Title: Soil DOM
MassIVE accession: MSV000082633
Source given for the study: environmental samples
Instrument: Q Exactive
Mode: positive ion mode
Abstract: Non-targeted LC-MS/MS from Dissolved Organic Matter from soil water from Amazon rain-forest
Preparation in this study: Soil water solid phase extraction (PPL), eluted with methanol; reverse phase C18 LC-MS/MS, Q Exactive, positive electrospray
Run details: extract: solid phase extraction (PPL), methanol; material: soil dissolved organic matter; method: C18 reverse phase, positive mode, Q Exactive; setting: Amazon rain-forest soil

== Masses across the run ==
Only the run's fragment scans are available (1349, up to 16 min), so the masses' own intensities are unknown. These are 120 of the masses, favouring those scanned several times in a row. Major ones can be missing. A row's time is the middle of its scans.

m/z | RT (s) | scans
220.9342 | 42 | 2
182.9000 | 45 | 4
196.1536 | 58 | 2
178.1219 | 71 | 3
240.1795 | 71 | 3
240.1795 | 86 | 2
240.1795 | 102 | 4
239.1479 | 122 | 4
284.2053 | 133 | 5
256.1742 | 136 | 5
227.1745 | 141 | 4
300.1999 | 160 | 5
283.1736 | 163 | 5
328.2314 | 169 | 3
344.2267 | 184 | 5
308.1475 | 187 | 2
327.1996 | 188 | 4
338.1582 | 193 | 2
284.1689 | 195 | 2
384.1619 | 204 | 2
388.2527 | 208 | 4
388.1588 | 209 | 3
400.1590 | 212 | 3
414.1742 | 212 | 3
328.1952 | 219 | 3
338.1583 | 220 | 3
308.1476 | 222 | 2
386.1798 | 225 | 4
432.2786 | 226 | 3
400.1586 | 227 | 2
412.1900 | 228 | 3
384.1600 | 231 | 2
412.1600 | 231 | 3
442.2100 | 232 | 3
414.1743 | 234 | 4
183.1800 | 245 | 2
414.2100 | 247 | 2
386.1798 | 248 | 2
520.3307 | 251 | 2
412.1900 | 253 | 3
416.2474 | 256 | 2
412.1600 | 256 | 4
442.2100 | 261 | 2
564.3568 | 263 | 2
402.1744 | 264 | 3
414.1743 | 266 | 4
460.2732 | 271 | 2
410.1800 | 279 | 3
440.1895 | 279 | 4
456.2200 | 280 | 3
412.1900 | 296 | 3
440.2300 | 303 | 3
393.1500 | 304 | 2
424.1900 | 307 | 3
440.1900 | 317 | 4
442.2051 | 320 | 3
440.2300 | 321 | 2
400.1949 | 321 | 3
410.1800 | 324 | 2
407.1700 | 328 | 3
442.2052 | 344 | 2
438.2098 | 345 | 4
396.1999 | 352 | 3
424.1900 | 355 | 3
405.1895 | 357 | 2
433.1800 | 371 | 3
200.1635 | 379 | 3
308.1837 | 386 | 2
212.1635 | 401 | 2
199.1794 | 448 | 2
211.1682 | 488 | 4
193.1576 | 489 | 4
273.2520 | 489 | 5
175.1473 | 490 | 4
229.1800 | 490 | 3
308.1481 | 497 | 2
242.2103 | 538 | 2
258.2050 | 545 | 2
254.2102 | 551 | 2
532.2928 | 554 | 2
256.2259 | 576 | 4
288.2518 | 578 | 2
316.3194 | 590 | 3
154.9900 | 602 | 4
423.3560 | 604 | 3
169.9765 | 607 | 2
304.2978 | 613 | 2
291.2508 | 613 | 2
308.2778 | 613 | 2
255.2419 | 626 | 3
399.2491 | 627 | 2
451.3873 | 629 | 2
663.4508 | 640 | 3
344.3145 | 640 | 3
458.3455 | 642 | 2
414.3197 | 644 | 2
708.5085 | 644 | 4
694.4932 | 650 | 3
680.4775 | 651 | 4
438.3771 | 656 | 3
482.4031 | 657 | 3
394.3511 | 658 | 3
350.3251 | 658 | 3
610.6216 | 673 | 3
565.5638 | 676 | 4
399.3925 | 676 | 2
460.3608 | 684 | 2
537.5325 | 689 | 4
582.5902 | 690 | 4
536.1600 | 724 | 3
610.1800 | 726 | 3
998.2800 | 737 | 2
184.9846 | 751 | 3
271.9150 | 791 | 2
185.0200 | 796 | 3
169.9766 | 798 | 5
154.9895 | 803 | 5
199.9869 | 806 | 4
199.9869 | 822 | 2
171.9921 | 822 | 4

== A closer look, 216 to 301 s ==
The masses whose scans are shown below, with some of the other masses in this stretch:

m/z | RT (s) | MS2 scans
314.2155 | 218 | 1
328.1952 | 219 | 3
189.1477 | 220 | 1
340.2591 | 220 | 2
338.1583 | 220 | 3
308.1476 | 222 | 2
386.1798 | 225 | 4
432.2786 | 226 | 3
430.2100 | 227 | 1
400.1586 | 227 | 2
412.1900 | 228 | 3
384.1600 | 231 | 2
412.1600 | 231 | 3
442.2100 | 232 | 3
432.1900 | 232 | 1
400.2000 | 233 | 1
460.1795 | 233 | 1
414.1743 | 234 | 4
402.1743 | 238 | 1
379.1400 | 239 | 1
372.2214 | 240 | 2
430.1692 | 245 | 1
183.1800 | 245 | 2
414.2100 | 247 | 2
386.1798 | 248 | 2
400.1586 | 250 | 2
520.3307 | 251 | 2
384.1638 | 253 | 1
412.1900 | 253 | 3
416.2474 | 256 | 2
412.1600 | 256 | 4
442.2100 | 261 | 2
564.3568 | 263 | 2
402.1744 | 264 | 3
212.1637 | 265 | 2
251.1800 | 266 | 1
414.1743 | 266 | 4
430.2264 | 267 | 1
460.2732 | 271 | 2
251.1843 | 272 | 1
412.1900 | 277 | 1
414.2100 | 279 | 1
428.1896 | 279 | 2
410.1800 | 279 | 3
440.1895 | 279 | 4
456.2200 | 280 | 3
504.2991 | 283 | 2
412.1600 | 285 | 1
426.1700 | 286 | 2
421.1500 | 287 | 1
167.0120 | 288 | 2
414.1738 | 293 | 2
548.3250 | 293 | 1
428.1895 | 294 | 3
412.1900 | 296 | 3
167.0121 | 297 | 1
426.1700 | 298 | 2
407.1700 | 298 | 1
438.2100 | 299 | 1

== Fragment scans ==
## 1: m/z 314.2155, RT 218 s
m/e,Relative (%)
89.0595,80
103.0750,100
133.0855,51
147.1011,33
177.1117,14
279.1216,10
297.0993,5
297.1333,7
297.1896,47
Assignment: Ion C13H32NO7+, likely [M+NH4]+ of C13H28O7; structure open. Estimated probability 0.98.
Annotated peaks:
  89.0595 = C4H9O2+
  103.0750 = C5H11O2+
  133.0855 = C6H13O3+
  147.1011 = C7H15O3+
  297.1896 = C13H29O7+ (loss of NH3)
Chance of each structure for C13H28O7 [M+NH4]+:
  hexaethylene glycol monomethyl ether, COCCOCCOCCOCCOCCOCCO: 46%
  something else: 54%

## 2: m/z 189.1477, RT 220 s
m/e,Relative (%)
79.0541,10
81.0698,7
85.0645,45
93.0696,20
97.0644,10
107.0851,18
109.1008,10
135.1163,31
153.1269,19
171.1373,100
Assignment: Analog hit: gamma-Decalactone | CCCCCCC1CCC(=O)O1 | [M+H]+ | delta +18.0106 | +H2O. That gives C10H21O3+. Treat the relationship as a lead only.
Annotated peaks:
  79.0541 = C6H7+
  81.0698 = C6H9+
  85.0645 = C5H9O+
  93.0696 = C7H9+
  97.0644 = C6H9O+
  107.0851 = C8H11+
  109.1008 = C8H13+
  135.1163 = C10H15+ (loss of 3 H2O)
  153.1269 = C10H17O+ (loss of 2 H2O)
  171.1373 = C10H19O2+ (loss of H2O)

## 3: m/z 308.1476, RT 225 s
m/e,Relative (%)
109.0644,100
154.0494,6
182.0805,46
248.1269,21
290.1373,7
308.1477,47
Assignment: Ion C16H22NO5+, likely [M+H]+ of C16H21NO5; structure open. Estimated probability 0.87.
Annotated peaks:
  109.0644 = C7H9O+
  154.0494 = C7H8NO3+
  182.0805 = C9H12NO3+
  248.1269 = C14H18NO3+ (loss of C2H4O2)
  290.1373 = C16H20NO4+ (loss of H2O)
  308.1477 = precursor

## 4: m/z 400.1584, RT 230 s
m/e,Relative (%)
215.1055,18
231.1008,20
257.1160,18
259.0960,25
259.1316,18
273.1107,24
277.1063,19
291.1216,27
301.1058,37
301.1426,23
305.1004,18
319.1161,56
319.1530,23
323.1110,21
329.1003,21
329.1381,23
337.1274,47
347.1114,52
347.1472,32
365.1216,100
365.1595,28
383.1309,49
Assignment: Ion C18H26NO9+, likely [M+NH4]+ of C18H22O9; structure open. Estimated probability 0.96.
Annotated peaks:
  215.1055 = C14H15O2+
  231.1008 = C14H15O3+
  257.1160 = C16H17O3+
  259.0960 = C15H15O4+
  259.1316 = C16H19O3+
  273.1107 = C16H17O4+
  277.1063 = C15H17O5+
  291.1216 = C16H19O5+
  301.1058 = C17H17O5+
  305.1004 = C16H17O6+
  319.1161 = C17H19O6+
  323.1110 = C16H19O7+ (loss of C2H7NO2)
  329.1003 = C18H17O6+
  337.1274 = C17H21O7+ (loss of CH5NO2)
  347.1114 = C18H19O7+ (loss of 2 H2O + NH3)
  365.1216 = C18H21O8+ (loss of H2O + NH3)
  383.1309 = C18H23O9+ (loss of NH3)

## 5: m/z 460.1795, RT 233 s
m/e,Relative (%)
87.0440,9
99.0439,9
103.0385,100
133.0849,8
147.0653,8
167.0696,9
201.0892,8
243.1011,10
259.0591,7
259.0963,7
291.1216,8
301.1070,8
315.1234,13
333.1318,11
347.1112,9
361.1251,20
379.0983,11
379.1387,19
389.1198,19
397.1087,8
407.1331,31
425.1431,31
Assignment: Composition C20H30NO11+; not identified further. Estimated probability 0.91.
Annotated peaks:
  87.0440 = C4H7O2+
  99.0439 = C5H7O2+
  103.0385 = C4H7O3+
  133.0849 = C6H13O3+
  147.0653 = C6H11O4+
  167.0696 = C9H11O3+
  201.0892 = C13H13O2+
  243.1011 = C15H15O3+
  291.1216 = C16H19O5+
  301.1070 = C17H17O5+
  333.1318 = C18H21O6+
  347.1112 = C18H19O7+
  361.1251 = C19H21O7+
  379.1387 = C19H23O8+
  389.1198 = C20H21O8+
  407.1331 = C20H23O9+ (loss of 2 H2O + NH3)
  425.1431 = C20H25O10+ (loss of H2O + NH3)
Chance of each structure for C20H26O11 [M+NH4]+:
  Pasakbumin D, CC1=CC(=O)C(O)C2(C)C1CC1OC(=O)C(O)C3(O)C(O)(CO)C(O)C4(O)OCC13C42: 20%
  something else: 80%

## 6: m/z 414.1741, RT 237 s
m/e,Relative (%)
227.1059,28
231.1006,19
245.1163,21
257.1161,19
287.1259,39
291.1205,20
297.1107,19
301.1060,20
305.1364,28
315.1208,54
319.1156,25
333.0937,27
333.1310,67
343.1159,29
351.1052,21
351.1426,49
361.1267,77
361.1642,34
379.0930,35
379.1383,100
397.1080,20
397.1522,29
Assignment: Ion C19H28NO9+, likely [M+NH4]+ of C19H24O9; structure open. Estimated probability 0.95.
Annotated peaks:
  227.1059 = C15H15O2+
  231.1006 = C14H15O3+
  245.1163 = C15H17O3+
  257.1161 = C16H17O3+
  287.1259 = C17H19O4+
  291.1205 = C16H19O5+
  297.1107 = C18H17O4+
  301.1060 = C17H17O5+
  305.1364 = C17H21O5+
  315.1208 = C18H19O5+
  319.1156 = C17H19O6+
  333.1310 = C18H21O6+
  343.1159 = C19H19O6+
  351.1052 = C17H19O8+
  351.1426 = C18H23O7+ (loss of CH5NO2)
  361.1267 = C19H21O7+ (loss of 2 H2O + NH3)
  379.1383 = C19H23O8+ (loss of H2O + NH3)

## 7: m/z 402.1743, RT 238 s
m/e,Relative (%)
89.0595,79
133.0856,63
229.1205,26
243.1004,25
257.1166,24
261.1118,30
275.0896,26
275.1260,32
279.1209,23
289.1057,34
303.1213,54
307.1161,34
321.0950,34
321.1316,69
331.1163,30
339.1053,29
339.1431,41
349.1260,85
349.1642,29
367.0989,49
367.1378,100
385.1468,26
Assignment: Ion C18H28NO9+, likely [M+NH4]+ of C18H24O9; structure open. Estimated probability 0.97.
Annotated peaks:
  89.0595 = C4H9O2+
  133.0856 = C6H13O3+
  229.1205 = C15H17O2+
  243.1004 = C15H15O3+
  257.1166 = C16H17O3+
  261.1118 = C15H17O4+
  275.0896 = C15H15O5+
  275.1260 = C16H19O4+
  279.1209 = C15H19O5+
  289.1057 = C16H17O5+
  303.1213 = C17H19O5+
  307.1161 = C16H19O6+
  321.0950 = C16H17O7+
  321.1316 = C17H21O6+
  331.1163 = C18H19O6+
  339.1053 = C16H19O8+
  339.1431 = C17H23O7+ (loss of CH5NO2)
  349.1260 = C18H21O7+ (loss of 2 H2O + NH3)
  367.1378 = C18H23O8+ (loss of H2O + NH3)
  385.1468 = C18H25O9+ (loss of NH3)

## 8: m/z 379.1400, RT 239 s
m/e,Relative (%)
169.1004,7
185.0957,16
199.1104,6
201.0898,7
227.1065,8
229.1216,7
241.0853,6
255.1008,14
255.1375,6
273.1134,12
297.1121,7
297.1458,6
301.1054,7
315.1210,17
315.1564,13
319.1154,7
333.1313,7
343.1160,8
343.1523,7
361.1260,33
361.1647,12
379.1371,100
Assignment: Small ions: 169.1004 C13H13+. Formula: undetermined. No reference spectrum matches.

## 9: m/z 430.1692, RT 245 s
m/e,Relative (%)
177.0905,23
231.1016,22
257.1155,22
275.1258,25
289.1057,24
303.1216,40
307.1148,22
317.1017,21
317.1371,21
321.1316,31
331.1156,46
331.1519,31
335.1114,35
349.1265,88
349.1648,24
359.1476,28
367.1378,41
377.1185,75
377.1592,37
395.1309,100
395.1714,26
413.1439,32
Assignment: Ion C19H28NO10+, likely [M+NH4]+ of C19H24O10; structure open. Estimated probability 0.94.
Annotated peaks:
  177.0905 = C11H13O2+
  231.1016 = C14H15O3+
  257.1155 = C16H17O3+
  275.1258 = C16H19O4+
  289.1057 = C16H17O5+
  303.1216 = C17H19O5+
  317.1017 = C17H17O6+
  317.1371 = C18H21O5+
  321.1316 = C17H21O6+
  331.1156 = C18H19O6+
  335.1114 = C17H19O7+
  349.1265 = C18H21O7+
  367.1378 = C18H23O8+ (loss of CH5NO2)
  395.1309 = C19H23O9+ (loss of H2O + NH3)
  413.1439 = C19H25O10+ (loss of NH3)

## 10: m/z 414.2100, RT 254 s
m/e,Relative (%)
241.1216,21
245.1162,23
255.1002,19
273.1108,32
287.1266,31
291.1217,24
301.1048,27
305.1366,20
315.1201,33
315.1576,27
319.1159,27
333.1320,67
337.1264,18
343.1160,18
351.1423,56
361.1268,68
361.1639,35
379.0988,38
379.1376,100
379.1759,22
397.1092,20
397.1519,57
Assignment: Ion C20H32NO8+, likely [M+NH4]+ of C20H28O8; structure open. Estimated probability 0.93.
Annotated peaks:
  287.1266 = C17H19O4+
  301.1048 = C17H17O5+
  305.1366 = C17H21O5+
  315.1201 = C18H19O5+
  315.1576 = C19H23O4+
  319.1159 = C17H19O6+
  333.1320 = C18H21O6+
  337.1264 = C17H21O7+
  351.1423 = C18H23O7+
  361.1639 = C20H25O6+ (loss of 2 H2O + NH3)

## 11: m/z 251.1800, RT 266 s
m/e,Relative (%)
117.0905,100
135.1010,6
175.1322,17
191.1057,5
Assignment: Small ions: 117.0905 C6H13O2+. Formula: undetermined. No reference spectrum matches.

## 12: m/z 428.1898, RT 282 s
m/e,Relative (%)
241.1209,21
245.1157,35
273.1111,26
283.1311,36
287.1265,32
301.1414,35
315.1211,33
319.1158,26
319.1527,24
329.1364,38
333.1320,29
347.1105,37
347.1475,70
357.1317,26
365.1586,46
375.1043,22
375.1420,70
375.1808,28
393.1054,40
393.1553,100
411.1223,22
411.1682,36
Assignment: Ion C20H30NO9+, likely [M+NH4]+ of C20H26O9; structure open. Estimated probability 0.94.
Annotated peaks:
  245.1157 = C15H17O3+
  283.1311 = C18H19O3+
  287.1265 = C17H19O4+
  301.1414 = C18H21O4+
  315.1211 = C18H19O5+
  319.1158 = C17H19O6+
  319.1527 = C18H23O5+
  329.1364 = C19H21O5+
  333.1320 = C18H21O6+
  347.1105 = C18H19O7+
  347.1475 = C19H23O6+
  357.1317 = C20H21O6+
  365.1586 = C19H25O7+ (loss of CH5NO2)
  375.1420 = C20H23O7+ (loss of 2 H2O + NH3)

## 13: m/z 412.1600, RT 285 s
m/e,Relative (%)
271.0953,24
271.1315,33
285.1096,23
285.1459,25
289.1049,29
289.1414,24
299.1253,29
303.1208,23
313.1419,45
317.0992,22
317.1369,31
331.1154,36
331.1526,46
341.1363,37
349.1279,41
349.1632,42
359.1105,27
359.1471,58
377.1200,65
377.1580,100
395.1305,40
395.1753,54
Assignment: Ion C19H26NO9+, likely [M+NH4]+ of C19H22O9; structure open. Estimated probability 0.88.
Annotated peaks:
  271.0953 = C16H15O4+
  271.1315 = C17H19O3+
  285.1096 = C17H17O4+
  289.1049 = C16H17O5+
  289.1414 = C17H21O4+
  299.1253 = C18H19O4+
  303.1208 = C17H19O5+
  317.0992 = C17H17O6+
  317.1369 = C18H21O5+ (loss of CH5NO4)
  331.1154 = C18H19O6+
  349.1279 = C18H21O7+ (loss of CH5NO2)
  359.1105 = C19H19O7+ (loss of 2 H2O + NH3)
  377.1200 = C19H21O8+ (loss of H2O + NH3)
  395.1305 = C19H23O9+ (loss of NH3)

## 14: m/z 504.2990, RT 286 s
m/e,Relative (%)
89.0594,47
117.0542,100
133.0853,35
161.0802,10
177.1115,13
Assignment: Likely COC(=O)COCCOCCOCCOCCOCCOCCOCCOCCOCCO (C21H42O12, [M+NH4]+). Estimated probability 0.78. Class: Carboxylic acids and derivatives.
Annotated peaks:
  89.0594 = C4H9O2+
  117.0542 = C5H9O3+
  133.0853 = C6H13O3+
  161.0802 = C7H13O4+
  177.1115 = C8H17O4+
Chance of each structure for C21H42O12 [M+NH4]+:
  COC(=O)COCCOCCOCCOCCOCCOCCOCCOCCOCCO: 78%
  something else: 22%

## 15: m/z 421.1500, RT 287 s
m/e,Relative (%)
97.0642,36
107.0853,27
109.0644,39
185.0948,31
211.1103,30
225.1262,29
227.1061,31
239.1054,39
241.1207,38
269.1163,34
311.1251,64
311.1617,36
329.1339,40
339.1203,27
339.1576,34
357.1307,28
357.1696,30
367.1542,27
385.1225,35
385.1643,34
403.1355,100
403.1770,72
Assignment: Small ions: 109.0644 C7H9O+, 107.0853 C8H11+, 97.0642 C6H9O+. Formula: undetermined. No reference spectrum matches.

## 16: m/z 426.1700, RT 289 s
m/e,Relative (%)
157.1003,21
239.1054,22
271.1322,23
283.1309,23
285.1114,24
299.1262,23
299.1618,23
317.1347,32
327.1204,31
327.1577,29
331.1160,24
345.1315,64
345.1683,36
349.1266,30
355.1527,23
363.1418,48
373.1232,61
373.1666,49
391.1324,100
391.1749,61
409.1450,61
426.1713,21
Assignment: Losses from the precursor: H2O + NH3 to 391.1324. Small ions: 157.1003 C12H13+. Formula: undetermined. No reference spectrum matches.

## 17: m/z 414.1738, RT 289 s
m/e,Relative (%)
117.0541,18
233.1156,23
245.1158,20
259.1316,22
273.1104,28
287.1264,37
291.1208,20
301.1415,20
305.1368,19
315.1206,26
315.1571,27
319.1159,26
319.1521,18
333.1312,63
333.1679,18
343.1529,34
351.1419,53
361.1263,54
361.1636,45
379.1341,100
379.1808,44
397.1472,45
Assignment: Ion C19H28NO9+, likely [M+NH4]+ of C19H24O9; structure open. Estimated probability 0.95.
Annotated peaks:
  117.0541 = C5H9O3+
  233.1156 = C14H17O3+
  245.1158 = C15H17O3+
  259.1316 = C16H19O3+
  273.1104 = C16H17O4+
  287.1264 = C17H19O4+
  291.1208 = C16H19O5+
  301.1415 = C18H21O4+
  305.1368 = C17H21O5+
  315.1206 = C18H19O5+
  319.1159 = C17H19O6+
  319.1521 = C18H23O5+ (loss of CH5NO4)
  333.1312 = C18H21O6+
  351.1419 = C18H23O7+ (loss of CH5NO2)
  361.1263 = C19H21O7+ (loss of 2 H2O + NH3)
  397.1472 = C19H25O9+ (loss of NH3)

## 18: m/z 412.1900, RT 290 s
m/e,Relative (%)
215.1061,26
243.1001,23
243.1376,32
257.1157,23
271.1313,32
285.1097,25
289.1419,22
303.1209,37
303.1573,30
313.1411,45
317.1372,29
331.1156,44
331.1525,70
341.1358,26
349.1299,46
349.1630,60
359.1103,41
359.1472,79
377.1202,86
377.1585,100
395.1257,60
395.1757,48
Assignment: Formula: undetermined. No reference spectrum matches.

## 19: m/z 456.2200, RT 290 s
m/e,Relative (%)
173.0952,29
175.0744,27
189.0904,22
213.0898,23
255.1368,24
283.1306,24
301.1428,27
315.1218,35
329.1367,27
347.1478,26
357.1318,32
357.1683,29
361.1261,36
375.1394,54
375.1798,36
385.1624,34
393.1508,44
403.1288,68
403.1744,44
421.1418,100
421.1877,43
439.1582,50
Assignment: Ion C22H34NO9+, likely [M+NH4]+ of C22H30O9; structure open.

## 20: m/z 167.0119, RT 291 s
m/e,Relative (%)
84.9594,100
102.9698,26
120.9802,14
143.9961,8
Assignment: Likely inorganic or metal-containing ion. Estimated probability 0.80.

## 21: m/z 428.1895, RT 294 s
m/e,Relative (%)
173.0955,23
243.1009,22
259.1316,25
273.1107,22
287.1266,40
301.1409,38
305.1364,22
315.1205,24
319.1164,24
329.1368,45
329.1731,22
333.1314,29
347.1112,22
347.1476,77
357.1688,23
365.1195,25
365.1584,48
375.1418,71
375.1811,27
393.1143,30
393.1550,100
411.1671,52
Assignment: Ion C20H30NO9+, likely [M+NH4]+ of C20H26O9; structure open. Estimated probability 0.96.
Annotated peaks:
  173.0955 = C12H13O+
  259.1316 = C16H19O3+
  287.1266 = C17H19O4+
  301.1409 = C18H21O4+
  305.1364 = C17H21O5+
  315.1205 = C18H19O5+
  319.1164 = C17H19O6+
  329.1368 = C19H21O5+
  333.1314 = C18H21O6+
  347.1112 = C18H19O7+
  347.1476 = C19H23O6+
  365.1584 = C19H25O7+ (loss of CH5NO2)
  375.1418 = C20H23O7+ (loss of 2 H2O + NH3)

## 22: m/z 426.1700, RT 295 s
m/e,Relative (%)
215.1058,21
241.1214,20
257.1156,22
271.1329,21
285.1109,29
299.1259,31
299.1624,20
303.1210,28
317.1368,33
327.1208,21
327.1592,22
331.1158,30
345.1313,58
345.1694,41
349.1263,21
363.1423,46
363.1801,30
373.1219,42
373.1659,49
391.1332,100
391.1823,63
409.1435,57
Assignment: Losses from the precursor: NH3 to 409.1435, H2O + NH3 to 391.1332. Formula: undetermined. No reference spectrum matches.

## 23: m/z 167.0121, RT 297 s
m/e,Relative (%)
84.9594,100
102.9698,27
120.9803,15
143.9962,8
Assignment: Likely inorganic or metal-containing ion. Estimated probability 0.80.

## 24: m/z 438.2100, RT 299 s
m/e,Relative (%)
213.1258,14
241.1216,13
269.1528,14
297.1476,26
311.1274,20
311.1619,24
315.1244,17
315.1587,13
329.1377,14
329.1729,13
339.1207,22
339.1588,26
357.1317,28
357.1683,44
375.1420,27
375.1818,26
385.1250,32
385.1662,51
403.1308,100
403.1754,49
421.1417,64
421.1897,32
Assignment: Ion C22H32NO8+, likely [M+NH4]+ of C22H28O8; structure open. Estimated probability 0.89.
Annotated peaks:
  213.1258 = C15H17O+
  241.1216 = C16H17O2+
  269.1528 = C18H21O2+
  297.1476 = C19H21O3+
  311.1274 = C19H19O4+
  311.1619 = C20H23O3+
  315.1587 = C19H23O4+
  329.1377 = C19H21O5+
  329.1729 = C20H25O4+
  339.1207 = C20H19O5+
  339.1588 = C21H23O4+
  357.1317 = C20H21O6+
  357.1683 = C21H25O5+
  375.1420 = C20H23O7+
  403.1754 = C22H27O7+ (loss of H2O + NH3)

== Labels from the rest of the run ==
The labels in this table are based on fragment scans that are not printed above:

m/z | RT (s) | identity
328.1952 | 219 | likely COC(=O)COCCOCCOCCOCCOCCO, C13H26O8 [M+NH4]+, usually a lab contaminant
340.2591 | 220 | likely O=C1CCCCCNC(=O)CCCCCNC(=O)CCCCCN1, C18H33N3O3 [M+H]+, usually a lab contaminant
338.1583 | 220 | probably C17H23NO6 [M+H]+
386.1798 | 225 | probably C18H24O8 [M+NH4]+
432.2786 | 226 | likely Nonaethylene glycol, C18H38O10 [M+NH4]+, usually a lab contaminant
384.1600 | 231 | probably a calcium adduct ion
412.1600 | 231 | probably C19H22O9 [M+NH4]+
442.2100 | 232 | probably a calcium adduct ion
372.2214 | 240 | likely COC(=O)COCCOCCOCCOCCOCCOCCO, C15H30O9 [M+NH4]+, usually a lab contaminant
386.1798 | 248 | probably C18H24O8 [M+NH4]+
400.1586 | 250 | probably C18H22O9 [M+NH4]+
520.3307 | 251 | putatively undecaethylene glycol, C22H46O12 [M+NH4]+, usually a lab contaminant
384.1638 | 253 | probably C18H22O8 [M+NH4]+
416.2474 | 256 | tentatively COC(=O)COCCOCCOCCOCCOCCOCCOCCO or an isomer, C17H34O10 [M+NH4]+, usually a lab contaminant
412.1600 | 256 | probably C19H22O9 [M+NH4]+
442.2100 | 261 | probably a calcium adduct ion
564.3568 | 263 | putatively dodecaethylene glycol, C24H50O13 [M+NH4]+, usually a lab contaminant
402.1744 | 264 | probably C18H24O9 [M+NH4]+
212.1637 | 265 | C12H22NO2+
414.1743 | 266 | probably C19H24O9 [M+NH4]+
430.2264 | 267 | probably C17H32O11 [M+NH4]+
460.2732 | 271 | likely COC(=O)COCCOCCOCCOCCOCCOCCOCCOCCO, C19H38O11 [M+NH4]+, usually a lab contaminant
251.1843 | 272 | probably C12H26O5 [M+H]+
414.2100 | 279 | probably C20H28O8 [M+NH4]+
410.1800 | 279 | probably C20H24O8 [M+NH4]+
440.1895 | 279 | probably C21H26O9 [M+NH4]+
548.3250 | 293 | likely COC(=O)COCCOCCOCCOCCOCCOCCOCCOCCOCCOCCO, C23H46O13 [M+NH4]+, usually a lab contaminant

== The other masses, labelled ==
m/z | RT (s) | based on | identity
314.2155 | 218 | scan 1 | probably C13H28O7 [M+NH4]+
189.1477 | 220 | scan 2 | C10H21O3+
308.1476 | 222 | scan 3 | probably C16H21NO5 [M+H]+
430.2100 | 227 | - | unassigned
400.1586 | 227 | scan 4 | probably C18H22O9 [M+NH4]+
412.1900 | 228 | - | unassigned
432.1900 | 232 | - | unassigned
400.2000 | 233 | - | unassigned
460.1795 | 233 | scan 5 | C20H30NO11+
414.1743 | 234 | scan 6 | probably C19H24O9 [M+NH4]+
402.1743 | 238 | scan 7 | probably C18H24O9 [M+NH4]+
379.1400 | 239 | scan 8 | unassigned
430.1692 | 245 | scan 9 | probably C19H24O10 [M+NH4]+
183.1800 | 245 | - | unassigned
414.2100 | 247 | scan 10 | probably C20H28O8 [M+NH4]+
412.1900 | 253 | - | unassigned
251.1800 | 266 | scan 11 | unassigned
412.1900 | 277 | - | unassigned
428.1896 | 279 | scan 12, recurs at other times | probably C20H26O9 [M+NH4]+ (perhaps background, or a peak's tail)
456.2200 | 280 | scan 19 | probably C22H30O9 [M+NH4]+
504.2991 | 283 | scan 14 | likely COC(=O)COCCOCCOCCOCCOCCOCCOCCOCCOCCO, C21H42O12 [M+NH4]+, usually a lab contaminant
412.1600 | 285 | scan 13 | probably C19H22O9 [M+NH4]+
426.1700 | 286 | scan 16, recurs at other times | unassigned (perhaps background, or a peak's tail)
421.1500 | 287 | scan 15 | unassigned
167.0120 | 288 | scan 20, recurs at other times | probably an inorganic or metal-containing ion (perhaps background, or a peak's tail)
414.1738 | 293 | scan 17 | probably C19H24O9 [M+NH4]+
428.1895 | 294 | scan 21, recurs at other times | probably C20H26O9 [M+NH4]+ (perhaps background, or a peak's tail)
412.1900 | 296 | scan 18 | unassigned
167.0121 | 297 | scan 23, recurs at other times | probably an inorganic or metal-containing ion (perhaps background, or a peak's tail)
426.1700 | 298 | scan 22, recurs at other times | unassigned (perhaps background, or a peak's tail)
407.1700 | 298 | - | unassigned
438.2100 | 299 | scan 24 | probably C22H28O8 [M+NH4]+